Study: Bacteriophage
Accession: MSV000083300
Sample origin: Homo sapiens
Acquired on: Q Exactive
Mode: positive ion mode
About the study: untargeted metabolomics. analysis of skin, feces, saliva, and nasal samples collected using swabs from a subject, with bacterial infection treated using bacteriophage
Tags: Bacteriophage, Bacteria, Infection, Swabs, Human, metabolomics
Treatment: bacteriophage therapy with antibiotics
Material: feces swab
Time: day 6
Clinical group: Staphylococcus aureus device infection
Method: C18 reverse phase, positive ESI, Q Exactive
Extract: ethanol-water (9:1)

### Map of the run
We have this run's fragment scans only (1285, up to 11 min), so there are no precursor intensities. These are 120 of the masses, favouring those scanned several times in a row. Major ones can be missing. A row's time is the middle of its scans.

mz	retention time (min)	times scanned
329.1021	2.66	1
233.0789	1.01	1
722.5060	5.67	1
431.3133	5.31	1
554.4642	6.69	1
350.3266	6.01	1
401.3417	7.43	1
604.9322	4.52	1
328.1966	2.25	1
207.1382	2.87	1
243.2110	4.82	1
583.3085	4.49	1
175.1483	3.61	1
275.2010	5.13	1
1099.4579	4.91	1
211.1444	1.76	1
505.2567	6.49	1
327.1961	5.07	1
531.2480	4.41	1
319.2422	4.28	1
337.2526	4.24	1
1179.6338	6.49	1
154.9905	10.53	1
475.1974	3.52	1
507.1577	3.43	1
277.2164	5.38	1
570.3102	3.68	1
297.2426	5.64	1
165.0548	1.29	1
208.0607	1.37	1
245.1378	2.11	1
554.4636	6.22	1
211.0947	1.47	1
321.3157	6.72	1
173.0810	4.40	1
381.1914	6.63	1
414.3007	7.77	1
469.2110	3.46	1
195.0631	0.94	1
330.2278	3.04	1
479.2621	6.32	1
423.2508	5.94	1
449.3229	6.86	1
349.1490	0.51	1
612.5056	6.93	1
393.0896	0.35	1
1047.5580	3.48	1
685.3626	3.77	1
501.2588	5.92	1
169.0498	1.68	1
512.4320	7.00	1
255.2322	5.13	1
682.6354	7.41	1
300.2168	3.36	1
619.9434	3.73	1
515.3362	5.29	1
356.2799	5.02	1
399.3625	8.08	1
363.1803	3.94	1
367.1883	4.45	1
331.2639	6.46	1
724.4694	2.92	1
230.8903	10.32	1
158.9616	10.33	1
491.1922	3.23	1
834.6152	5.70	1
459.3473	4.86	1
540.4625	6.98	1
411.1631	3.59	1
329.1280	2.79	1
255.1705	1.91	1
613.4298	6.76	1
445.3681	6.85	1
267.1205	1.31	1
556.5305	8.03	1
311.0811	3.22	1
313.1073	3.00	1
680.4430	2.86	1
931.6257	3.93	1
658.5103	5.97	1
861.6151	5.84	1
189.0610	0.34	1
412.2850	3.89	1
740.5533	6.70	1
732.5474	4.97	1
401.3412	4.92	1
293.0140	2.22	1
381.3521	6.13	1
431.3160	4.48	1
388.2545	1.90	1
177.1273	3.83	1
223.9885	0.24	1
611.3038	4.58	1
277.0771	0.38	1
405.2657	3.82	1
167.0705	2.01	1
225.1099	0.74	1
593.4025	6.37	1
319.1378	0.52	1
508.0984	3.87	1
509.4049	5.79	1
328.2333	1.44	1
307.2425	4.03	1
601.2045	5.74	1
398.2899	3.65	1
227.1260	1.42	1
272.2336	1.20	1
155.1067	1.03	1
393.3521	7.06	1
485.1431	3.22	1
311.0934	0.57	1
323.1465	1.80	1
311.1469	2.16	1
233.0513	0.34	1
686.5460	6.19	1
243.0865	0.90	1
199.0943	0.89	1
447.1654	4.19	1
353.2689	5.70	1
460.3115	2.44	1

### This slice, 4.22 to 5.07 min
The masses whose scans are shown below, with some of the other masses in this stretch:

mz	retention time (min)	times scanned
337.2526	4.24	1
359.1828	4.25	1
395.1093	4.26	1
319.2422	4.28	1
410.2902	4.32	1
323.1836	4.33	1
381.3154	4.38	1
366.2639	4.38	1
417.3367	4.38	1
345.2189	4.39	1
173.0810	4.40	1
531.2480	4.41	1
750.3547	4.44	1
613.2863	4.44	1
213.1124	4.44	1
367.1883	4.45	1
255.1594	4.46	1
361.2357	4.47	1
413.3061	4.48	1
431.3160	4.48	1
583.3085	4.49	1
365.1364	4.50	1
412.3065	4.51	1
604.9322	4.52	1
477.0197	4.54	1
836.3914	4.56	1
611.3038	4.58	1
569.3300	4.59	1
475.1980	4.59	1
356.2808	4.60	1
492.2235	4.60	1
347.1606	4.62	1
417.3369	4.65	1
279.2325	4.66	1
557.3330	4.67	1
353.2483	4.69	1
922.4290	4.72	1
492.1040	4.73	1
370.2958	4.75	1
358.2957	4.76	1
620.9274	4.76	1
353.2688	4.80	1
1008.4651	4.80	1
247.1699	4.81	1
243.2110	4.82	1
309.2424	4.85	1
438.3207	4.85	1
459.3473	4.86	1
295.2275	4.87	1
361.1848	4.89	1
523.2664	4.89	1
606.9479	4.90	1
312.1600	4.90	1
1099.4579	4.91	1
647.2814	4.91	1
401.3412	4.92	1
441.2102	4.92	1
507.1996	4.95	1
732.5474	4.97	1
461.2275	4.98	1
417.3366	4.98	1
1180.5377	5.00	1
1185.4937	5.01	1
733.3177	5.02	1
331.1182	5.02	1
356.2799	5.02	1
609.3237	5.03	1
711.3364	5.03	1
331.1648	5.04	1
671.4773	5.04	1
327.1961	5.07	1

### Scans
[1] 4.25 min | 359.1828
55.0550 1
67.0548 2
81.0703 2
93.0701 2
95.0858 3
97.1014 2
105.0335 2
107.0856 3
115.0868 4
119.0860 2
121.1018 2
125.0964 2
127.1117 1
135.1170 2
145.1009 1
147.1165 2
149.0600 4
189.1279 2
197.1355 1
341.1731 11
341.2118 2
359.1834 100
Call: Ranked ion formulas (unconfirmed): C17H23N6O3+ 0.78. The first would be C17H22N6O3 as [M+H]+. Under C17H23N6O3+: assigned ions: 341.1731 C17H21N6O2+, 189.1279 C13H17O+, 149.0600 C9H9O2+, 147.1165 C11H15+, 145.1009 C11H13+, 135.1170 C10H15+, 127.1117 C8H15O+, 125.0964 C8H13O+, 121.1018 C9H13+, 119.0860 C9H11+, 115.0868 C5H11N2O+, 107.0856 C8H11+, 105.0335 C7H5O+, 97.1014 C7H13+, 95.0858 C7H11+, 93.0701 C7H9+, 81.0703 C6H9+, 67.0548 C5H7+, 55.0550 C4H7+. Mass differences fit H2O to 341.1731.

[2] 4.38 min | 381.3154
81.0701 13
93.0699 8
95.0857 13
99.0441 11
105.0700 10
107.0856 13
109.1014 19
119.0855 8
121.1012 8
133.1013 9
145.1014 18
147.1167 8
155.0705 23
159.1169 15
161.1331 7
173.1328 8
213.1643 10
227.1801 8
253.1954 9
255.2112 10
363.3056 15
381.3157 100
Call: Ion formula C27H41O+; adduct and structure open. (p = 1.00). Likely class: Steroids and steroid derivatives. May be an in-source fragment.
Fragment ions: 81.0701 C6H9+ | 93.0699 C7H9+ | 95.0857 C7H11+ | 105.0700 C8H9+ | 107.0856 C8H11+ | 109.1014 C8H13+ | 119.0855 C9H11+ | 121.1012 C9H13+ | 133.1013 C10H13+ | 145.1014 C11H13+ | 147.1167 C11H15+ | 159.1169 C12H15+ | 161.1331 C12H17+ | 173.1328 C13H17+ | 213.1643 C16H21+ (loss of C11H20O) | 227.1801 C17H23+ (loss of C10H18O) | 253.1954 C19H25+ (loss of C8H16O) | 255.2112 C19H27+ (loss of C8H14O) | 363.3056 C27H39+ (loss of H2O) | 381.3157 precursor

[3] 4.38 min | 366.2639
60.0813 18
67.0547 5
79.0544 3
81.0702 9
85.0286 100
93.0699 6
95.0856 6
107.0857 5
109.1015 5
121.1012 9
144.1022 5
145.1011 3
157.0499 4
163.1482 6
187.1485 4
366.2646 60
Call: A weak lead: CAR 14:3, C21H35NO4, [M+H]+. (p = 0.69).
Fragment ions: 60.0813 C3H10N+ | 67.0547 C5H7+ | 81.0702 C6H9+ | 85.0286 C4H5O2+ | 93.0699 C7H9+ | 95.0856 C7H11+ | 107.0857 C8H11+ | 109.1015 C8H13+ | 121.1012 C9H13+ | 144.1022 C7H14NO2+ | 157.0499 C7H9O4+ | 163.1482 C12H19+ | 366.2646 precursor

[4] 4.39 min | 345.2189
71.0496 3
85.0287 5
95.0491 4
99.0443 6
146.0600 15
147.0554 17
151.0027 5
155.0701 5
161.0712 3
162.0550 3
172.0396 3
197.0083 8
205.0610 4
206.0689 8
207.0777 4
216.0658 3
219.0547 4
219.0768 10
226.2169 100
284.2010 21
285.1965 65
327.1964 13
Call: Low-mass fragments fit 155.0701 C8H11O3+, 99.0443 C5H7O2+.

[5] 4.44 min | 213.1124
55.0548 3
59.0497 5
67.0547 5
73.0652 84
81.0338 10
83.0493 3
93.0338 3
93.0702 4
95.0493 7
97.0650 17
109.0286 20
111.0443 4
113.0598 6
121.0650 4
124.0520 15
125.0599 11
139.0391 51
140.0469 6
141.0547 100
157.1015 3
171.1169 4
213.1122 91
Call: Ion C11H17O4+, likely [M+H]+ of C11H16O4; structure open. (p = 0.84).
Fragment ions: 59.0497 C3H7O+ (loss of C8H10O3) | 67.0547 C5H7+ (loss of C6H10O4) | 73.0652 C4H9O+ (loss of C7H8O3) | 81.0338 C5H5O+ (loss of C6H12O3) | 95.0493 C6H7O+ (loss of C5H10O3) | 97.0650 C6H9O+ (loss of C5H8O3) | 109.0286 C6H5O2+ (loss of C5H12O2) | 111.0443 C6H7O2+ (loss of C5H10O2) | 113.0598 C6H9O2+ (loss of C5H8O2) | 124.0520 C7H8O2+• | 125.0599 C7H9O2+ (loss of C4H8O2) | 139.0391 C7H7O3+ (loss of C4H10O) | 141.0547 C7H9O3+ (loss of C4H8O) | 213.1122 precursor

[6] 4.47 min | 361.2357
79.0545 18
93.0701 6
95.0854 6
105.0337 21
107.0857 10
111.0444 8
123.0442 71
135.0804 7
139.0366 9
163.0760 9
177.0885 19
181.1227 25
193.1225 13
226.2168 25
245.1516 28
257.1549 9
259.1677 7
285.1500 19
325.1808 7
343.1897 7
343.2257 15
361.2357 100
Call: Tentative composition C20H34NaO4+. (p = 0.84).
Fragment ions: 79.0545 C6H7+ | 93.0701 C7H9+ | 95.0854 C7H11+ | 105.0337 C7H5O+ | 107.0857 C8H11+ | 111.0444 C6H7O2+ | 123.0442 C7H7O2+ | 135.0804 C9H11O+ | 139.0366 C5H8NaO3+ | 163.0760 C10H11O2+ | 177.0885 C9H14NaO2+ (loss of C11H20O2) | 181.1227 C11H17O2+ (loss of C9H17NaO2) | 193.1225 C12H17O2+ (loss of C8H17NaO2) | 245.1516 C14H22NaO2+ (loss of C6H12O2) | 259.1677 C15H24NaO2+ (loss of C5H10O2) | 343.2257 C20H32NaO3+ (loss of H2O) | 361.2357 precursor
Structure candidates for C20H34O4 [M+Na]+, most likely first: aphidicolin, CC1(CO)C(O)CCC2(C)C1CCC1CC3CC12CCC3(O)CO (0.23) | not listed (0.77)

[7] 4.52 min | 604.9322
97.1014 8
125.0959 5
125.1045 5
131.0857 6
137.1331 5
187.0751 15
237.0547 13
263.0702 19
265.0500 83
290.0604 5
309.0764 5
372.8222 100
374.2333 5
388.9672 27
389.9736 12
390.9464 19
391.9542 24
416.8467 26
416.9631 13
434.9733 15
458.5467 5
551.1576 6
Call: Likely inorganic or metal-containing ion. (p = 0.80)

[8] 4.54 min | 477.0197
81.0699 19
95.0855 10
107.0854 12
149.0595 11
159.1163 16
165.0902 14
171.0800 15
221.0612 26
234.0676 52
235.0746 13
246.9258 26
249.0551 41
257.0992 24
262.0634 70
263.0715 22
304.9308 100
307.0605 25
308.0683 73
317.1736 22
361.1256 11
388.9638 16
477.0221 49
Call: Low-mass fragments fit 107.0854 C8H11+, 95.0855 C7H11+, 81.0699 C6H9+.

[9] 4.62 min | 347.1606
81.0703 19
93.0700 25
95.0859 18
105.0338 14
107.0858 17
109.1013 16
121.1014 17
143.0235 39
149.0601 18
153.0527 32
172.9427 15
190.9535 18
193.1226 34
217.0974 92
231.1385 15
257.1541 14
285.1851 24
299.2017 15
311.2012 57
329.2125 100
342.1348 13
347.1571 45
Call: Tentative composition C18H23N2O5+. The call may need more than this one scan. (p = 0.66).
Fragment ions: 81.0703 C6H9+ | 93.0700 C7H9+ | 95.0859 C7H11+ | 105.0338 C7H5O+ | 107.0858 C8H11+ | 109.1013 C8H13+ | 121.1014 C9H13+ | 149.0601 C9H9O2+ (loss of C9H14N2O3) | 193.1226 C12H17O2+ (loss of C6H6N2O3) | 217.0974 C12H13N2O2+ (loss of C6H10O3) | 231.1385 C15H19O2+ (loss of C3H4N2O3) | 257.1541 C17H21O2+ (loss of CH2N2O3) | 347.1571 precursor

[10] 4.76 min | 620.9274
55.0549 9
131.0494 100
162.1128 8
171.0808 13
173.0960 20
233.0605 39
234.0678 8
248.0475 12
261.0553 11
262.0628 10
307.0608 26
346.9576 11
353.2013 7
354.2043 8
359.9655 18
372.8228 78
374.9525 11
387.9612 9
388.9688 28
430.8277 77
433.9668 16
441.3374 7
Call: Low-mass fragments fit 162.1128 C7H16NO3+.

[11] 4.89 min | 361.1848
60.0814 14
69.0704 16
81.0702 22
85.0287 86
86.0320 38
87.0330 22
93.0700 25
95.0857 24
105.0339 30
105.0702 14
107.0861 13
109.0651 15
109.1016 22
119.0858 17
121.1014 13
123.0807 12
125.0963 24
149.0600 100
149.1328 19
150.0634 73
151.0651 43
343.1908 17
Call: Low-mass fragments fit 149.1328 C11H17+, 125.0963 C8H13O+, 123.0807 C8H11O+, 121.1014 C9H13+, 119.0858 C9H11+, 109.1016 C8H13+, 109.0651 C7H9O+, 107.0861 C8H11+, 105.0702 C8H9+, 95.0857 C7H11+, 93.0700 C7H9+, 85.0287 C4H5O2+, 81.0702 C6H9+, 69.0704 C5H9+, 60.0814 C3H10N+. Possible markers: 85.0287 (the acylcarnitine marker).

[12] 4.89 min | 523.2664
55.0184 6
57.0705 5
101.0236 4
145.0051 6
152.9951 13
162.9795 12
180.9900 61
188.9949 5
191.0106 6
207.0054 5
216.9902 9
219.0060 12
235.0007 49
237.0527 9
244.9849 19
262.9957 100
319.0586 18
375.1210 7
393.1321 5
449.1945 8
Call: Tentative composition C24H44O10P+. (p = 0.57).
Fragment ions: 55.0184 C3H3O+ | 57.0705 C4H9+ | 101.0236 C4H5O3+ | 145.0051 C5H6O3P+ | 152.9951 C3H6O5P+ | 162.9795 C4H4O5P+ | 180.9900 C4H6O6P+ | 188.9949 C6H6O5P+ | 191.0106 C6H8O5P+ | 207.0054 C6H8O6P+ | 216.9902 C7H6O6P+ | 219.0060 C7H8O6P+ | 235.0007 C7H8O7P+ | 237.0527 C8H14O6P+ | 244.9849 C8H6O7P+ | 262.9957 C8H8O8P+ | 393.1321 C16H26O9P+ (loss of C8H18O) | 449.1945 C20H34O9P+ (loss of C4H10O)
Structure candidates for C24H43O10P [M+H]+, most likely first: CCCCOC(=O)CC(C(=O)OCCCC)P(=O)(O)C(CC(=O)OCCCC)C(=O)OCCCC (in silico) (0.22) | not listed (0.78)

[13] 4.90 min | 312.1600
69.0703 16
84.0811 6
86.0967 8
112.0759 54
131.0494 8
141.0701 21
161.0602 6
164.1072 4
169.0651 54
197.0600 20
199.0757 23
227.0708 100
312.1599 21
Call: [M+H]+ of C19H21NO3, probably Piperettine, O=C(C=CC=CC=Cc1ccc2c(c1)OCO2)N1CCCCC1. (p = 0.72). Likely class: Benzodioxoles.
Fragment ions: 69.0703 C5H9+ | 84.0811 C5H10N+ tetrahydropyridinium (piperidine type) | 86.0967 C5H12N+ | 112.0759 C6H10NO+ | 131.0494 C9H7O+ (loss of C10H15NO2) | 141.0701 C11H9+ (loss of C8H13NO3) | 161.0602 C10H9O2+ (loss of C9H13NO) | 164.1072 C10H14NO+ (loss of C9H8O2) | 169.0651 C12H9O+ (loss of C7H13NO2) | 197.0600 C13H9O2+ (loss of C6H13NO) | 199.0757 C13H11O2+ (loss of C6H11NO) | 227.0708 C14H11O3+ (loss of C5H11N) | 312.1599 precursor
Structure candidates for C19H21NO3 [M+H]+, most likely first: Piperettine, O=C(C=CC=CC=Cc1ccc2c(c1)OCO2)N1CCCCC1 (0.72) | not listed (0.28)

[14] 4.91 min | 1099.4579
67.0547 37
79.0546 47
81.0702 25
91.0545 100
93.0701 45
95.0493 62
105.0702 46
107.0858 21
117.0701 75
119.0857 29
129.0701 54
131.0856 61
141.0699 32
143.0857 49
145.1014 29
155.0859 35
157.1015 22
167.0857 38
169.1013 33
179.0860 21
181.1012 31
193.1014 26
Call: Low-mass fragments fit 169.1013 C13H13+, 157.1015 C12H13+, 155.0859 C12H11+, 145.1014 C11H13+, 143.0857 C11H11+, 141.0699 C11H9+, 131.0856 C10H11+, 129.0701 C10H9+, 119.0857 C9H11+, 117.0701 C9H9+, 107.0858 C8H11+, 105.0702 C8H9+, 95.0493 C6H7O+, 93.0701 C7H9+, 91.0545 C7H7+, 81.0702 C6H9+, 79.0546 C6H7+, 67.0547 C5H7+. Possible markers: 91.0545 (benzyl or tropylium).

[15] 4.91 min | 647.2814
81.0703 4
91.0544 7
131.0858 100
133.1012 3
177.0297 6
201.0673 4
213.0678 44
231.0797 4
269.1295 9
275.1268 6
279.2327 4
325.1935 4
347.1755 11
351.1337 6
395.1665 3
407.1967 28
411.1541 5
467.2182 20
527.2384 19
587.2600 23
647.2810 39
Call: Mass differences fit C2H4O2 to 587.2600, C6H12O6 to 467.2182. Low-mass fragments fit 131.0858 C10H11+, 91.0544 C7H7+.

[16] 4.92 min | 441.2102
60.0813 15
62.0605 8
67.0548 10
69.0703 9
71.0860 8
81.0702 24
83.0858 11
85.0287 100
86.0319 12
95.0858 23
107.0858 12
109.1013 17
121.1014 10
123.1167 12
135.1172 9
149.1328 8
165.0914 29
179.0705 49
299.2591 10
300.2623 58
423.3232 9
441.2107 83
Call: Tentative composition C20H34NaO9+. This scan alone may not settle the call. (p = 0.73).
Fragment ions: 67.0548 C5H7+ | 69.0703 C5H9+ | 71.0860 C5H11+ | 81.0702 C6H9+ | 83.0858 C6H11+ | 85.0287 C4H5O2+ | 95.0858 C7H11+ | 107.0858 C8H11+ | 109.1013 C8H13+ | 121.1014 C9H13+ | 123.1167 C9H15+ | 135.1172 C10H15+ | 149.1328 C11H17+ | 165.0914 C10H13O2+ | 179.0705 C10H11O3+ | 441.2107 precursor

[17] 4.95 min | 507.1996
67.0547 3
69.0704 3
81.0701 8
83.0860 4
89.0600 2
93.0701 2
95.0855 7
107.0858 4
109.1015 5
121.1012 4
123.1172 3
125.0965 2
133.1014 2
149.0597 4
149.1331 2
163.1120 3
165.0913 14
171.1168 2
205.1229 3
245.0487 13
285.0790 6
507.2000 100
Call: Low-mass fragments fit 171.1168 C13H15+, 165.0913 C10H13O2+, 163.1120 C11H15O+, 149.1331 C11H17+, 133.1014 C10H13+, 125.0965 C8H13O+, 123.1172 C9H15+, 121.1012 C9H13+, 109.1015 C8H13+, 107.0858 C8H11+, 95.0855 C7H11+, 93.0701 C7H9+, 89.0600 C4H9O2+, 83.0860 C6H11+, 81.0701 C6H9+, 69.0704 C5H9+, 67.0547 C5H7+. Possible markers: 89.0600 (polyethylene glycol unit).

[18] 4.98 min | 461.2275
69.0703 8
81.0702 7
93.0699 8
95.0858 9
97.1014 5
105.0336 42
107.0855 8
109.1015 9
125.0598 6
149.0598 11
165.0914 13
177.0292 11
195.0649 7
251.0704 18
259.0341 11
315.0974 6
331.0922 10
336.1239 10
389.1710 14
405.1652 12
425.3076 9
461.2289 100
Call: Mass differences fit C4H8 to 405.1652. Low-mass fragments fit 165.0914 C10H13O2+, 125.0598 C7H9O2+, 109.1015 C8H13+, 107.0855 C8H11+, 97.1014 C7H13+, 95.0858 C7H11+, 93.0699 C7H9+, 81.0702 C6H9+, 69.0703 C5H9+.

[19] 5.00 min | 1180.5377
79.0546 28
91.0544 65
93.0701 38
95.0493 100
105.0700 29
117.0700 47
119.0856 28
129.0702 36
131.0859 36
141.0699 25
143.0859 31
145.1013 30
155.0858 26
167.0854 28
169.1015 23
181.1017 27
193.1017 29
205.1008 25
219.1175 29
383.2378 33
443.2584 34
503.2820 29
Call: Low-mass fragments fit 169.1015 C13H13+, 155.0858 C12H11+, 145.1013 C11H13+, 143.0859 C11H11+, 141.0699 C11H9+, 131.0859 C10H11+, 129.0702 C10H9+, 119.0856 C9H11+, 117.0700 C9H9+, 105.0700 C8H9+, 95.0493 C6H7O+, 93.0701 C7H9+, 91.0544 C7H7+, 79.0546 C6H7+. Possible markers: 91.0544 (benzyl or tropylium).

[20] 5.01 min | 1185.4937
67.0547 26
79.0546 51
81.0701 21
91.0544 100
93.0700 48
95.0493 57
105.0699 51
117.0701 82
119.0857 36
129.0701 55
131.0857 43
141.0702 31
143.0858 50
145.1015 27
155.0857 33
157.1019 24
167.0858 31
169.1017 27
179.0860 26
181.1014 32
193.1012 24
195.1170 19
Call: Low-mass fragments fit 169.1017 C13H13+, 157.1019 C12H13+, 155.0857 C12H11+, 145.1015 C11H13+, 143.0858 C11H11+, 141.0702 C11H9+, 131.0857 C10H11+, 129.0701 C10H9+, 119.0857 C9H11+, 117.0701 C9H9+, 105.0699 C8H9+, 95.0493 C6H7O+, 93.0700 C7H9+, 91.0544 C7H7+, 81.0701 C6H9+, 79.0546 C6H7+, 67.0547 C5H7+. Possible markers: 91.0544 (benzyl or tropylium).

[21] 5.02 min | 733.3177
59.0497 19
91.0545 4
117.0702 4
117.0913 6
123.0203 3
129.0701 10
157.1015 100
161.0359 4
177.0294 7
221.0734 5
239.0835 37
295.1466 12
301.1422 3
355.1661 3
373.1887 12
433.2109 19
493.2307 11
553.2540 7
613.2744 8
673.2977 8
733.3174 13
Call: Low-mass fragments fit 157.1015 C12H13+, 129.0701 C10H9+, 117.0913 C6H13O2+, 59.0497 C3H7O+.

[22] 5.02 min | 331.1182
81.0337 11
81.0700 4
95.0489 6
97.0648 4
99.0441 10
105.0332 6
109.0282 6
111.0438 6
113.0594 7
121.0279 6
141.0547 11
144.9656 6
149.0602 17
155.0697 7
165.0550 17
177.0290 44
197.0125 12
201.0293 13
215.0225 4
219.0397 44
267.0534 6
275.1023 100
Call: Low-mass fragments fit 141.0547 C7H9O3+, 113.0594 C6H9O2+, 111.0438 C6H7O2+, 109.0282 C6H5O2+, 105.0332 C7H5O+, 99.0441 C5H7O2+, 95.0489 C6H7O+, 81.0337 C5H5O+.

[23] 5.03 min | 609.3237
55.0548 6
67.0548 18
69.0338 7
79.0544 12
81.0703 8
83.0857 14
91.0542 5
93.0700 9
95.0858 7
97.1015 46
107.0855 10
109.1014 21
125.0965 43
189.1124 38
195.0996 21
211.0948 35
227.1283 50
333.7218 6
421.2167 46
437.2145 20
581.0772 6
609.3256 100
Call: Tentative composition C30H50NaO11+. This ion alone may not settle the call. (p = 0.71).
Fragment ions: 55.0548 C4H7+ | 67.0548 C5H7+ | 69.0338 C4H5O+ | 79.0544 C6H7+ | 81.0703 C6H9+ | 83.0857 C6H11+ | 91.0542 C7H7+ | 93.0700 C7H9+ | 95.0858 C7H11+ | 97.1015 C7H13+ | 107.0855 C8H11+ | 109.1014 C8H13+ | 125.0965 C8H13O+ | 189.1124 C9H17O4+ | 195.0996 C9H16NaO3+ | 211.0948 C9H16NaO4+ | 227.1283 C12H19O4+ | 437.2145 C21H34NaO8+ (loss of C9H16O3) | 609.3256 precursor

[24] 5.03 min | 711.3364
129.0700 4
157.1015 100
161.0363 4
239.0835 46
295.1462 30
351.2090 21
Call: Ranked ion formulas (unconfirmed): C37H52NaO12+ 0.22. Low-mass fragments fit 157.1015 C12H13+.

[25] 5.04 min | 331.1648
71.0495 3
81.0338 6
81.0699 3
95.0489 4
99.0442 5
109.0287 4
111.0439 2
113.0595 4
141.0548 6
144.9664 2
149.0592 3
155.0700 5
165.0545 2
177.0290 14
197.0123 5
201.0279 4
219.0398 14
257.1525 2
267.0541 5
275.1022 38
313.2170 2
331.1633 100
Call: Ion C14H29NaO5P+, likely [M+Na]+ of C14H29O5P; structure open. This scan alone may not settle the call. (p = 0.80).
Fragment ions: 71.0495 C4H7O+ | 81.0338 C5H5O+ | 81.0699 C6H9+ | 95.0489 C6H7O+ | 99.0442 C5H7O2+ | 109.0287 C6H5O2+ | 111.0439 C6H7O2+ | 113.0595 C6H9O2+ | 144.9664 C2H3NaO4P+ (loss of C12H26O) | 149.0592 C9H9O2+ | 177.0290 C4H11NaO4P+ (loss of C10H18O) | 219.0398 C6H13NaO5P+ (loss of C8H16) | 257.1525 C10H26O5P+ (loss of C4H3Na) | 275.1022 C10H21NaO5P+ (loss of C4H8) | 331.1633 precursor
Structure candidates for C14H29O5P [M+Na]+, most likely first: butyl 2-dibutoxyphosphorylacetate, CCCCOC(=O)CP(=O)(OCCCC)OCCCC (0.22) | not listed (0.78)

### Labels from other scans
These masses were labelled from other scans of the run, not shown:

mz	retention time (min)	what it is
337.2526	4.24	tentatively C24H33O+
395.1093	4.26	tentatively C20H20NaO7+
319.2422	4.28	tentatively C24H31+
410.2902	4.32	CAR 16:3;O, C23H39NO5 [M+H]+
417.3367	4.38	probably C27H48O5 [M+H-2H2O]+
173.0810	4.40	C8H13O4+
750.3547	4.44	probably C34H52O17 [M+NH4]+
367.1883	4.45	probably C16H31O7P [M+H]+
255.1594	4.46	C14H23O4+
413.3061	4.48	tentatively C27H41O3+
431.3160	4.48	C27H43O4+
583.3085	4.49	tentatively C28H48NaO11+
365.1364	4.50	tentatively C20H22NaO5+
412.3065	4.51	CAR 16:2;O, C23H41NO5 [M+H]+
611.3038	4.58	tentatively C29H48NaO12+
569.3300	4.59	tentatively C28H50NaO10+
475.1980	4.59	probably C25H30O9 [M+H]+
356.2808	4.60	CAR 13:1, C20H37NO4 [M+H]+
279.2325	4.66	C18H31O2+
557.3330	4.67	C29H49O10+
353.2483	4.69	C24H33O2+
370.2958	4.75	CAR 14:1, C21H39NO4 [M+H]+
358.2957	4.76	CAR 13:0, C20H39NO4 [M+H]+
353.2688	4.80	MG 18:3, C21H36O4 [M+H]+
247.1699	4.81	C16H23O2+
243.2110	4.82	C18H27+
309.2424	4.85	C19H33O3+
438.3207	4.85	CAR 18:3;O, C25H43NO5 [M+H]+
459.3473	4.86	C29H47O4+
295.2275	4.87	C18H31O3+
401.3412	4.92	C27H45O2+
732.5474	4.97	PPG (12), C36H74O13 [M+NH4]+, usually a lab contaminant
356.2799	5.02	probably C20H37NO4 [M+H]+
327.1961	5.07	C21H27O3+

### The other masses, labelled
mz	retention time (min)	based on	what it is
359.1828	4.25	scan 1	no label
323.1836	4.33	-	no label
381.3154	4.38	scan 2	C27H41O+
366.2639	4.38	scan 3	tentatively CAR 14:3, C21H35NO4 [M+H]+
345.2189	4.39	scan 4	no label
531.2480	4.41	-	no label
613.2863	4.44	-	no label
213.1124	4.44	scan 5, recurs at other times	probably C11H16O4 [M+H]+ (perhaps background, or a peak's tail)
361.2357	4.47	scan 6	tentatively C20H34NaO4+
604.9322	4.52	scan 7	probably an inorganic or metal-containing ion
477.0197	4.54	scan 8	no label
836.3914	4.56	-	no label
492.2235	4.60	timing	probably [M+NH4]+ of the molecule that gives 475.1980 (C25H30O9)
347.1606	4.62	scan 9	tentatively C18H23N2O5+
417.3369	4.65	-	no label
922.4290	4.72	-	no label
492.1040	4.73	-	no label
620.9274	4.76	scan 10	no label
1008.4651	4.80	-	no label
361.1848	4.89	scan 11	no label
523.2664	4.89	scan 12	tentatively C24H44O10P+
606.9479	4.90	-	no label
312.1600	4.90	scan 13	likely Piperettine, C19H21NO3 [M+H]+
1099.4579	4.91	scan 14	no label
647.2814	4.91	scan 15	no label
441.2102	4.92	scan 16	tentatively C20H34NaO9+
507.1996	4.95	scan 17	no label
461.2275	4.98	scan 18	no label
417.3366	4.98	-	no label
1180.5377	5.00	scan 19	no label
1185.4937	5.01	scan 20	no label
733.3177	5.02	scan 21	no label
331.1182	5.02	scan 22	no label
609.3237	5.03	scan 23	tentatively C30H50NaO11+
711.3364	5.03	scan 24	no label
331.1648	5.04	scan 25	probably C14H29O5P [M+Na]+
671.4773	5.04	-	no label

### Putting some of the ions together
- At 4.59 min, 2 masses probably come from one molecule, C25H30O9: 475.1980 [M+H]+ and 492.2235 [M+NH4]+.